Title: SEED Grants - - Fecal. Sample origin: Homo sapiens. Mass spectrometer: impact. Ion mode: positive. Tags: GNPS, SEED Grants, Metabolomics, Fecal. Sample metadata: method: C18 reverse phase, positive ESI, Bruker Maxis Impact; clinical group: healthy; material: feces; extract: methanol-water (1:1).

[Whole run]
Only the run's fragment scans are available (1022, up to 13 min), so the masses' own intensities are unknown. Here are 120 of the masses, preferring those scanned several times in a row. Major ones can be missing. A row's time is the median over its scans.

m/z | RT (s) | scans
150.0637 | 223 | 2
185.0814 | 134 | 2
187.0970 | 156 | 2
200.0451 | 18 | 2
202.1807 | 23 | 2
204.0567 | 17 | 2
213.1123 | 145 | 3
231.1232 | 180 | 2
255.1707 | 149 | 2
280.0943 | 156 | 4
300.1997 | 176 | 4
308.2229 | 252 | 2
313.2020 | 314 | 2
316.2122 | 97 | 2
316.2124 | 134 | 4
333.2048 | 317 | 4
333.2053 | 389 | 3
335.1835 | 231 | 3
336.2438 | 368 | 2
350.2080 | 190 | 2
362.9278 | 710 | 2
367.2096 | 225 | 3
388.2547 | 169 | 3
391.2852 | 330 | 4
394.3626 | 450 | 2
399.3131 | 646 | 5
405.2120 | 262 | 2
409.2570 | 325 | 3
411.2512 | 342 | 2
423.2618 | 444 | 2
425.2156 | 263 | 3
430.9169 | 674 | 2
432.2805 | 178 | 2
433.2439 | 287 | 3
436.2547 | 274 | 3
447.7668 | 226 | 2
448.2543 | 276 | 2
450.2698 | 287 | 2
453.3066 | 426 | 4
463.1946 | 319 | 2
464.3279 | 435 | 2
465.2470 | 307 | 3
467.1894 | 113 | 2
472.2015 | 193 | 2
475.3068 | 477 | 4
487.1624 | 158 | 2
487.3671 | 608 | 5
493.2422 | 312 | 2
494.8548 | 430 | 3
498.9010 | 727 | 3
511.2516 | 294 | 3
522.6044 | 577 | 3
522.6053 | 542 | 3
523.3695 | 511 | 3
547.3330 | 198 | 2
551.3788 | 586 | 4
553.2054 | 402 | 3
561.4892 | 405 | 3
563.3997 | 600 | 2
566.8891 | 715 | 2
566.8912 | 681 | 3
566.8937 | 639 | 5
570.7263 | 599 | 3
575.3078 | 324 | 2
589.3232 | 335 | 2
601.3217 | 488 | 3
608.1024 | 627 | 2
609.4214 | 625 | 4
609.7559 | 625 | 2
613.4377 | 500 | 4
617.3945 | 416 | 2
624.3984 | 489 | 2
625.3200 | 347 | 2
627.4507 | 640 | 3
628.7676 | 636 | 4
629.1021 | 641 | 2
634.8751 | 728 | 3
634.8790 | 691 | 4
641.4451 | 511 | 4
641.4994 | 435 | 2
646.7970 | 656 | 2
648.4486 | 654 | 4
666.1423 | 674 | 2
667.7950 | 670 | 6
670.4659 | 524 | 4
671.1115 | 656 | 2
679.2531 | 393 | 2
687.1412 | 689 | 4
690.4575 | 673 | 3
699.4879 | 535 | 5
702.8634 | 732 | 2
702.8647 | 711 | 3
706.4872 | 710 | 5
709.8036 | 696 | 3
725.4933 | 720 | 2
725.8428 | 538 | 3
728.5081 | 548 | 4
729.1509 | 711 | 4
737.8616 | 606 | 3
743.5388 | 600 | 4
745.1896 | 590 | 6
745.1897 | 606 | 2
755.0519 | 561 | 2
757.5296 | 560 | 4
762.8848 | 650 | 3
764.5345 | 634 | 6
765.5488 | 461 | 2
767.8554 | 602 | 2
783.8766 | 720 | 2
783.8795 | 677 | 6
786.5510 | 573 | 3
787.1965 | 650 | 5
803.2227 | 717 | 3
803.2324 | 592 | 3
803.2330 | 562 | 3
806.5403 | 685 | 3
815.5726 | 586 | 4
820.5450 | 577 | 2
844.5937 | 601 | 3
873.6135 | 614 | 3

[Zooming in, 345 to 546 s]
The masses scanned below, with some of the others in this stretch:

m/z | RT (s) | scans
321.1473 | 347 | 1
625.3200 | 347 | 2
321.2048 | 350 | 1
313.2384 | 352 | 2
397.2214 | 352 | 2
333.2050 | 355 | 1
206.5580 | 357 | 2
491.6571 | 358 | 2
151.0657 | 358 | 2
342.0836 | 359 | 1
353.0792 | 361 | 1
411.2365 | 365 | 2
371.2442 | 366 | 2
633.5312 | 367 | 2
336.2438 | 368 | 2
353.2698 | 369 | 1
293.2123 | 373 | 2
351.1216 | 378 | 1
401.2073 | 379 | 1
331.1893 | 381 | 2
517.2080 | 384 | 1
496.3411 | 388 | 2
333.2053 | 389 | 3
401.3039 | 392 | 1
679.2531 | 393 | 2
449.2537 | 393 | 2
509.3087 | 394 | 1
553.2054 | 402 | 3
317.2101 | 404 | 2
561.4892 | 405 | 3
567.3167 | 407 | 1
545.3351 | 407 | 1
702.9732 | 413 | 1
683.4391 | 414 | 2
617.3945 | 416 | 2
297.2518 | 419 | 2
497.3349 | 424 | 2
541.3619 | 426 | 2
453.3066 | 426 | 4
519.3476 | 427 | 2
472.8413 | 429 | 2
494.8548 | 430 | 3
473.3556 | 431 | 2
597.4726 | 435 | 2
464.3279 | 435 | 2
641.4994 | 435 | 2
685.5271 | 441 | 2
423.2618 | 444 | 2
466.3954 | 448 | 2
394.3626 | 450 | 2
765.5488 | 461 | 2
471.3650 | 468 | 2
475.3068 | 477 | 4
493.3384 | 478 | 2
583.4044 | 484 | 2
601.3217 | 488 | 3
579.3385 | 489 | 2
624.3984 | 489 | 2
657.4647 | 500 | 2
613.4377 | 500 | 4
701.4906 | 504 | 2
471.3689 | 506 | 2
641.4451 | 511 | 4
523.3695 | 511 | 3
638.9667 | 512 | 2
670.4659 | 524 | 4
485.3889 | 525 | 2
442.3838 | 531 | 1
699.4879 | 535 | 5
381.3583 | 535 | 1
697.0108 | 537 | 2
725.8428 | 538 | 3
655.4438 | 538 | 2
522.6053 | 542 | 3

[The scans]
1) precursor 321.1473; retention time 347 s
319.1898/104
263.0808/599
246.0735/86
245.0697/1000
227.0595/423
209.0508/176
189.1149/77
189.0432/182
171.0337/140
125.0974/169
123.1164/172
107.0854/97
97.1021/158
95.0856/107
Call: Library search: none. No confident formula. Low-mass fragments fit 125.0974 C8H13O+, 123.1164 C9H15+, 107.0854 C8H11+, 97.1021 C7H13+, 95.0856 C7H11+.

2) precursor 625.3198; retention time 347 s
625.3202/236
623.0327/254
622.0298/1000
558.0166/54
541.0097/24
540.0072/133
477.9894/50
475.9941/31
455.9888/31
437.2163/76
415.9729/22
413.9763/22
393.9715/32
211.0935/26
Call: Ion formula C30H50NaO12+; adduct and structure open. Another ion of the same compound would help confirm this. Much of the strong signal is not assigned to this ion.

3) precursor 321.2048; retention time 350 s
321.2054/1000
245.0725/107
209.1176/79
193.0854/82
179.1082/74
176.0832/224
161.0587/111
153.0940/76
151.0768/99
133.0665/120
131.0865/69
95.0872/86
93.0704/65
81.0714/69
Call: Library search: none. No confident formula. Low-mass fragments fit 93.0704 C7H9+.

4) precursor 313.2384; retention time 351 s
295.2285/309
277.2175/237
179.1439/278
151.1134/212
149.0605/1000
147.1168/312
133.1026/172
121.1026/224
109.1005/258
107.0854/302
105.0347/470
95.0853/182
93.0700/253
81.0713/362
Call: Likely formula C18H32O4 ([M+H]+, ion C18H33O4+). (p = 0.72).
Fragment ions: 93.0700 C7H9+ | 95.0853 C7H11+ | 105.0347 C7H5O+ | 107.0854 C8H11+ | 121.1026 C9H13+ | 133.1026 C10H13+ | 147.1168 C11H15+ | 149.0605 C9H9O2+ | 179.1439 C12H19O+ | 277.2175 C18H29O2+ | 295.2285 C18H31O3+

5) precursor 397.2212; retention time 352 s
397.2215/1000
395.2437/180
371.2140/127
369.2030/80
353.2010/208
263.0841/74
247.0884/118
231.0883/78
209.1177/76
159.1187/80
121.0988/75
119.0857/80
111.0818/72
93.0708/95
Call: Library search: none. No confident formula. Low-mass fragments fit 119.0857 C9H11+, 93.0708 C7H9+.

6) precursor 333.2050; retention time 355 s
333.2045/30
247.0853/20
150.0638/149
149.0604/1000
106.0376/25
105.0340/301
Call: Best ion formula, uncertain: C20H29O4+. A better scan would help confirm this. (p = 0.77).
Fragment ions: 105.0340 C7H5O+ | 149.0604 C9H9O2+ | 333.2045 C20H29O4+ precursor

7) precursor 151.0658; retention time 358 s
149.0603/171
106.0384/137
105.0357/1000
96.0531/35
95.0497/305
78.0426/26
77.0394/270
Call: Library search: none. No confident formula.

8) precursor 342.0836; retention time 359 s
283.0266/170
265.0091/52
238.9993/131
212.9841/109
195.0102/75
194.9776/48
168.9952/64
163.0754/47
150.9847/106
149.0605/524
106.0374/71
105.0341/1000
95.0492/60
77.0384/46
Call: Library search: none. Formula candidates: C9H23NNaO7P2+ 0.23; C9H21NNaO9S+ 0.17.

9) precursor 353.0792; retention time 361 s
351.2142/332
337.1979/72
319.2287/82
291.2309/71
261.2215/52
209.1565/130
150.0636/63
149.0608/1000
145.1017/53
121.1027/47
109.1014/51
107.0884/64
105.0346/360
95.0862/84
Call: Likely Diethylene glycol dibenzoate, O=C(OCCOCCOC(=O)c1ccccc1)c1ccccc1 (C18H18O5, [M+K]+). (p = 0.81). Class: Benzene and substituted derivatives. A better scan would help confirm this.
Fragment ions: 95.0862 C7H11+ | 105.0346 C7H5O+ benzoyl | 109.1014 C8H13+ | 145.1017 C11H13+ | 149.0608 C9H9O2+
Ranked candidates for C18H18O5 [M+K]+: 81% Diethylene glycol dibenzoate, O=C(OCCOCCOC(=O)c1ccccc1)c1ccccc1 | 19% something else

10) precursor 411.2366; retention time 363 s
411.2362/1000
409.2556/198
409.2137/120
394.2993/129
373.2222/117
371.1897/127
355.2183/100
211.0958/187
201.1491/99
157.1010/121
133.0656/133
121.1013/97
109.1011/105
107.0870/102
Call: Best ion formula, uncertain: C20H36NaO7+. Another ion of the same compound would help confirm this.

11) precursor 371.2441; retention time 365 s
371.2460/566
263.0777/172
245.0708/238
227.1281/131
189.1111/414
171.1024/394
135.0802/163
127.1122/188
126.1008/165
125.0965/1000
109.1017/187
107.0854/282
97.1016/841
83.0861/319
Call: Best ion formula, uncertain: C20H35O6+. (p = 0.88).
Fragment ions: 83.0861 C6H11+ | 97.1016 C7H13+ | 107.0854 C8H11+ | 109.1017 C8H13+ | 125.0965 C8H13O+ | 127.1122 C8H15O+ | 135.0802 C9H11O+ | 171.1024 C9H15O3+ | 227.1281 C12H19O4+ | 371.2460 C20H35O6+ precursor

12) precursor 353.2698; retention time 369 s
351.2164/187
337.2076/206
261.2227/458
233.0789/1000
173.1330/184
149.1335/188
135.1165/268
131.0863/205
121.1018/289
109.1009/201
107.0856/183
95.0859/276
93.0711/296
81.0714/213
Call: Likely formula C21H36O4 ([M+H]+, ion C21H37O4+). (p = 0.98).
Fragment ions: 93.0711 C7H9+ | 95.0859 C7H11+ | 107.0856 C8H11+ | 109.1009 C8H13+ | 121.1018 C9H13+ | 131.0863 C10H11+ | 135.1165 C10H15+ | 149.1335 C11H17+ | 173.1330 C13H17+ | 261.2227 C18H29O+

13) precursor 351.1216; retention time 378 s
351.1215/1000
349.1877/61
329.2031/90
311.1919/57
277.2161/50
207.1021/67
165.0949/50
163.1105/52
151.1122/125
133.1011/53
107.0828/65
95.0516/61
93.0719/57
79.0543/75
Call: Ion formula C19H20NaO5+; adduct and structure open. Another ion of the same compound would help confirm this.

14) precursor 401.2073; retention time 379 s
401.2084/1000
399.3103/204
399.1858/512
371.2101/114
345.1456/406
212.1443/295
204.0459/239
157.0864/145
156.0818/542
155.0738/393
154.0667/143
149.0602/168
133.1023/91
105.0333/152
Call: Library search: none. No confident formula. Precursor loses C4H8 to 345.1456. Low-mass fragments fit 156.0818 C11H10N+, 133.1023 C10H13+.

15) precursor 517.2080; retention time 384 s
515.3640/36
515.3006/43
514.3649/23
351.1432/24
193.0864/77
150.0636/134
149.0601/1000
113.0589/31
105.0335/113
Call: Likely formula C27H32O10 ([M+H]+, ion C27H33O10+). (p = 0.70). Class: Benzene and substituted derivatives.
Fragment ions: 105.0335 C7H5O+ | 149.0601 C9H9O2+ | 193.0864 C11H13O3+
Ranked candidates for C27H32O10 [M+H]+: 15% O=C(CCCC(=O)OCCOCCOC(=O)c1ccccc1)OCCOCCOC(=O)c1ccccc1 (in silico) | 3% CC(C)(C(=O)OCCOCCOC(=O)c1ccccc1)C(=O)OCCOCCOC(=O)c1ccccc1 (in silico) | 82% something else

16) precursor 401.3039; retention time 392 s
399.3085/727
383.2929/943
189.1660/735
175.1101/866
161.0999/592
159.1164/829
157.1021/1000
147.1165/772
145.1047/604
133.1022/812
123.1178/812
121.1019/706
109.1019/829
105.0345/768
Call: Best ion formula, uncertain: C26H41O3+. (p = 0.66).
Fragment ions: 105.0345 C7H5O+ | 109.1019 C8H13+ | 121.1019 C9H13+ | 123.1178 C9H15+ | 133.1022 C10H13+ | 147.1165 C11H15+ | 157.1021 C12H13+

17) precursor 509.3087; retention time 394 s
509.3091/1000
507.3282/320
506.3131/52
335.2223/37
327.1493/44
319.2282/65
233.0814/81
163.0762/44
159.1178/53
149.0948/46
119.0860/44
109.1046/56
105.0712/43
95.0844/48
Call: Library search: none. No confident formula. Low-mass fragments fit 159.1178 C12H15+, 119.0860 C9H11+.

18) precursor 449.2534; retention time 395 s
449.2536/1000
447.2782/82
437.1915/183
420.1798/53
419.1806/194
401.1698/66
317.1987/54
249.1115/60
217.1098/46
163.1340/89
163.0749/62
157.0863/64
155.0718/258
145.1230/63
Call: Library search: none. No confident formula. Low-mass fragments fit 163.1340 C8H19O3+, 145.1230 C8H17O2+.

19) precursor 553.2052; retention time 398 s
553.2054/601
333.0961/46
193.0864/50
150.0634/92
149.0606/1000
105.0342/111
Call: [M+Na]+ of C28H34O10; best candidate, uncertain: bis[2-(2-benzoyloxyethoxy)ethyl] hexanedioate, O=C(CCCCC(=O)OCCOCCOC(=O)c1ccccc1)OCCOCCOC(=O)c1ccccc1. (p = 0.52).
Fragment ions: 105.0342 C7H5O+ | 149.0606 C9H9O2+ | 193.0864 C11H13O3+ | 333.0961 C15H18NaO7+ | 553.2054 C28H34NaO10+ precursor
Ranked candidates for C28H34O10 [M+Na]+: 52% bis[2-(2-benzoyloxyethoxy)ethyl] hexanedioate, O=C(CCCCC(=O)OCCOCCOC(=O)c1ccccc1)OCCOCCOC(=O)c1ccccc1 | 48% something else

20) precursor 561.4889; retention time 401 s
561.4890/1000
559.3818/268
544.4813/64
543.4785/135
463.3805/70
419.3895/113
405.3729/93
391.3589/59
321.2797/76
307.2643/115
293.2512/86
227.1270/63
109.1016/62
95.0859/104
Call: Ion formula C36H65O4+; adduct and structure open. (p = 1.00). Class: Fatty Acyls.
Fragment ions: 95.0859 C7H11+ | 109.1016 C8H13+ | 307.2643 C20H35O2+ | 321.2797 C21H37O2+ | 391.3589 C26H47O2+ | 405.3729 C27H49O2+ | 419.3895 C28H51O2+ | 463.3805 C29H51O4+ | 543.4785 C36H63O3+ | 561.4890 C36H65O4+ precursor

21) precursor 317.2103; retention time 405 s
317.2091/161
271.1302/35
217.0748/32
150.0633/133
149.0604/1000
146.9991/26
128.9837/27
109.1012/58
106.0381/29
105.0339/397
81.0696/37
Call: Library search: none. Formula candidates: C20H29O3+ 0.24. Low-mass fragments fit 109.1012 C8H13+.

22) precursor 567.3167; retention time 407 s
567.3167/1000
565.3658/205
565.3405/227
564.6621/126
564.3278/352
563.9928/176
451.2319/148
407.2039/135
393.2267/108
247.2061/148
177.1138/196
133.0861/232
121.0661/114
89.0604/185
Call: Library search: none. No confident formula. Low-mass fragments fit 121.0661 C8H9O+, 89.0604 C4H9O2+.

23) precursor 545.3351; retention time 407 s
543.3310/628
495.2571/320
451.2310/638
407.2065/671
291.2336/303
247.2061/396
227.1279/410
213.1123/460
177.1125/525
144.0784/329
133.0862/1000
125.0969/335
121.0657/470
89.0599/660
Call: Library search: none. No confident formula. Low-mass fragments fit 125.0969 C8H13O+, 121.0657 C8H9O+, 89.0599 C4H9O2+.

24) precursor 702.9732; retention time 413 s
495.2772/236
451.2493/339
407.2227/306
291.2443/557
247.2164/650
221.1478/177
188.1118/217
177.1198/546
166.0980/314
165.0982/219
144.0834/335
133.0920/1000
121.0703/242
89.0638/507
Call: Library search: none. No confident formula. Low-mass fragments fit 166.0980 C8H12N3O+.

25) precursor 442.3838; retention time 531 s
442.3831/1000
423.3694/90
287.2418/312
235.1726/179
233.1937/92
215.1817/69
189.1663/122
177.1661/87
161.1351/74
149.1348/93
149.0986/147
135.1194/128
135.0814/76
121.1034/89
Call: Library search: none. No confident formula. Low-mass fragments fit 135.0814 C9H11O+.

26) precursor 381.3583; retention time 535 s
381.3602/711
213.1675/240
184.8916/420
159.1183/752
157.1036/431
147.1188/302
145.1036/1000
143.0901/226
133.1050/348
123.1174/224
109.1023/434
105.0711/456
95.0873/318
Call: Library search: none. No confident formula. Low-mass fragments fit 159.1183 C12H15+, 123.1174 C9H15+, 109.1023 C8H13+, 105.0711 C8H9+.

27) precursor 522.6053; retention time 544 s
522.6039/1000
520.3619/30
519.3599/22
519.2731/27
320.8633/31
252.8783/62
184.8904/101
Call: Likely inorganic or metal-containing ion. (p = 0.80)

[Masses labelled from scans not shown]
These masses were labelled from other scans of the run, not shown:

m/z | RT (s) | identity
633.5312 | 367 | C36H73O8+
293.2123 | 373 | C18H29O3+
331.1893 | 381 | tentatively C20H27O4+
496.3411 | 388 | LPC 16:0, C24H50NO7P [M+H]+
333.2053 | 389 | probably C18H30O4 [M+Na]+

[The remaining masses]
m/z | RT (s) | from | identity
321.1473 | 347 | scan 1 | not assigned
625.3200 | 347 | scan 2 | probably C30H50NaO12+ (the spectrum may be mixed)
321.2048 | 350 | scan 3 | not assigned
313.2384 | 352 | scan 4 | probably C18H32O4 [M+H]+
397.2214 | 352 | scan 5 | not assigned
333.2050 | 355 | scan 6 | tentatively C20H29O4+
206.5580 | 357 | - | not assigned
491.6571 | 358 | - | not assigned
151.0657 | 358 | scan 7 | not assigned
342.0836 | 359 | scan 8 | not assigned
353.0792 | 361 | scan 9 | likely Diethylene glycol dibenzoate, C18H18O5 [M+K]+, usually a lab contaminant
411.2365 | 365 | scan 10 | tentatively C20H36NaO7+
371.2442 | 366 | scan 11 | tentatively C20H35O6+
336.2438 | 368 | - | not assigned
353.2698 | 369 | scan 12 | probably C21H36O4 [M+H]+
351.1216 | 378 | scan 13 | probably C19H20NaO5+
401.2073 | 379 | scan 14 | not assigned
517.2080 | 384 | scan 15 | probably C27H32O10 [M+H]+
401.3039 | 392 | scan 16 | tentatively C26H41O3+
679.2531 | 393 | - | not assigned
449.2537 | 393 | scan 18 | not assigned
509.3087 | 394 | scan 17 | not assigned
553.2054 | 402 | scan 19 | tentatively bis[2-(2-benzoyloxyethoxy)ethyl] hexanedioate, C28H34O10 [M+Na]+, usually a lab contaminant
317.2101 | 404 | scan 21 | not assigned
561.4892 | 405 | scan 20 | C36H65O4+
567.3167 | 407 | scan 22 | not assigned
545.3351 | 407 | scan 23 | not assigned
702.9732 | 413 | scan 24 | not assigned
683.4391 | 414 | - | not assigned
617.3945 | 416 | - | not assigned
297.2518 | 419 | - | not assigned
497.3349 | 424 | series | probably a PEG-type polymer or detergent, in a series with steps of C2H4O
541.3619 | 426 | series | probably a PEG-type polymer or detergent, in a series with steps of C2H4O
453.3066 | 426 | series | probably a PEG-type polymer or detergent, in a series with steps of C2H4O
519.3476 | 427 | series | probably a PEG-type polymer or detergent, in a series with steps of C2H4O
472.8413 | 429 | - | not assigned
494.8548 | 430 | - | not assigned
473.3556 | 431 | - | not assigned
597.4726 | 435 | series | probably a PEG-type polymer or detergent, in a series with steps of C2H4O
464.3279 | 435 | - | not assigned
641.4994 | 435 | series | probably a PEG-type polymer or detergent, in a series with steps of C2H4O
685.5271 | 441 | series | probably a PEG-type polymer or detergent, in a series with steps of C2H4O
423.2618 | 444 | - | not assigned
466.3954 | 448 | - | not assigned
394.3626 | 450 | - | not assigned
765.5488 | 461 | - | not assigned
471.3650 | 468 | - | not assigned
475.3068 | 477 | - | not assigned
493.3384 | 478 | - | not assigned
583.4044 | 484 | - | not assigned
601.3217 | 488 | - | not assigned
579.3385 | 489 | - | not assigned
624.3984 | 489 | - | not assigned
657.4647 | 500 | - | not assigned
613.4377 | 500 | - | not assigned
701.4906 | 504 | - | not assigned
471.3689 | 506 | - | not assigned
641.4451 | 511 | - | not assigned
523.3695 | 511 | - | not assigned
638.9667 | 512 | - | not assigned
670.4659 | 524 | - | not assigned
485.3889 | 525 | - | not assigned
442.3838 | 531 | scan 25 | not assigned
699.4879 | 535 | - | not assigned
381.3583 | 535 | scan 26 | not assigned
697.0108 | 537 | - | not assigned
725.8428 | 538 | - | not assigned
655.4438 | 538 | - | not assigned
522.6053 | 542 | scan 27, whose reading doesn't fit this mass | not assigned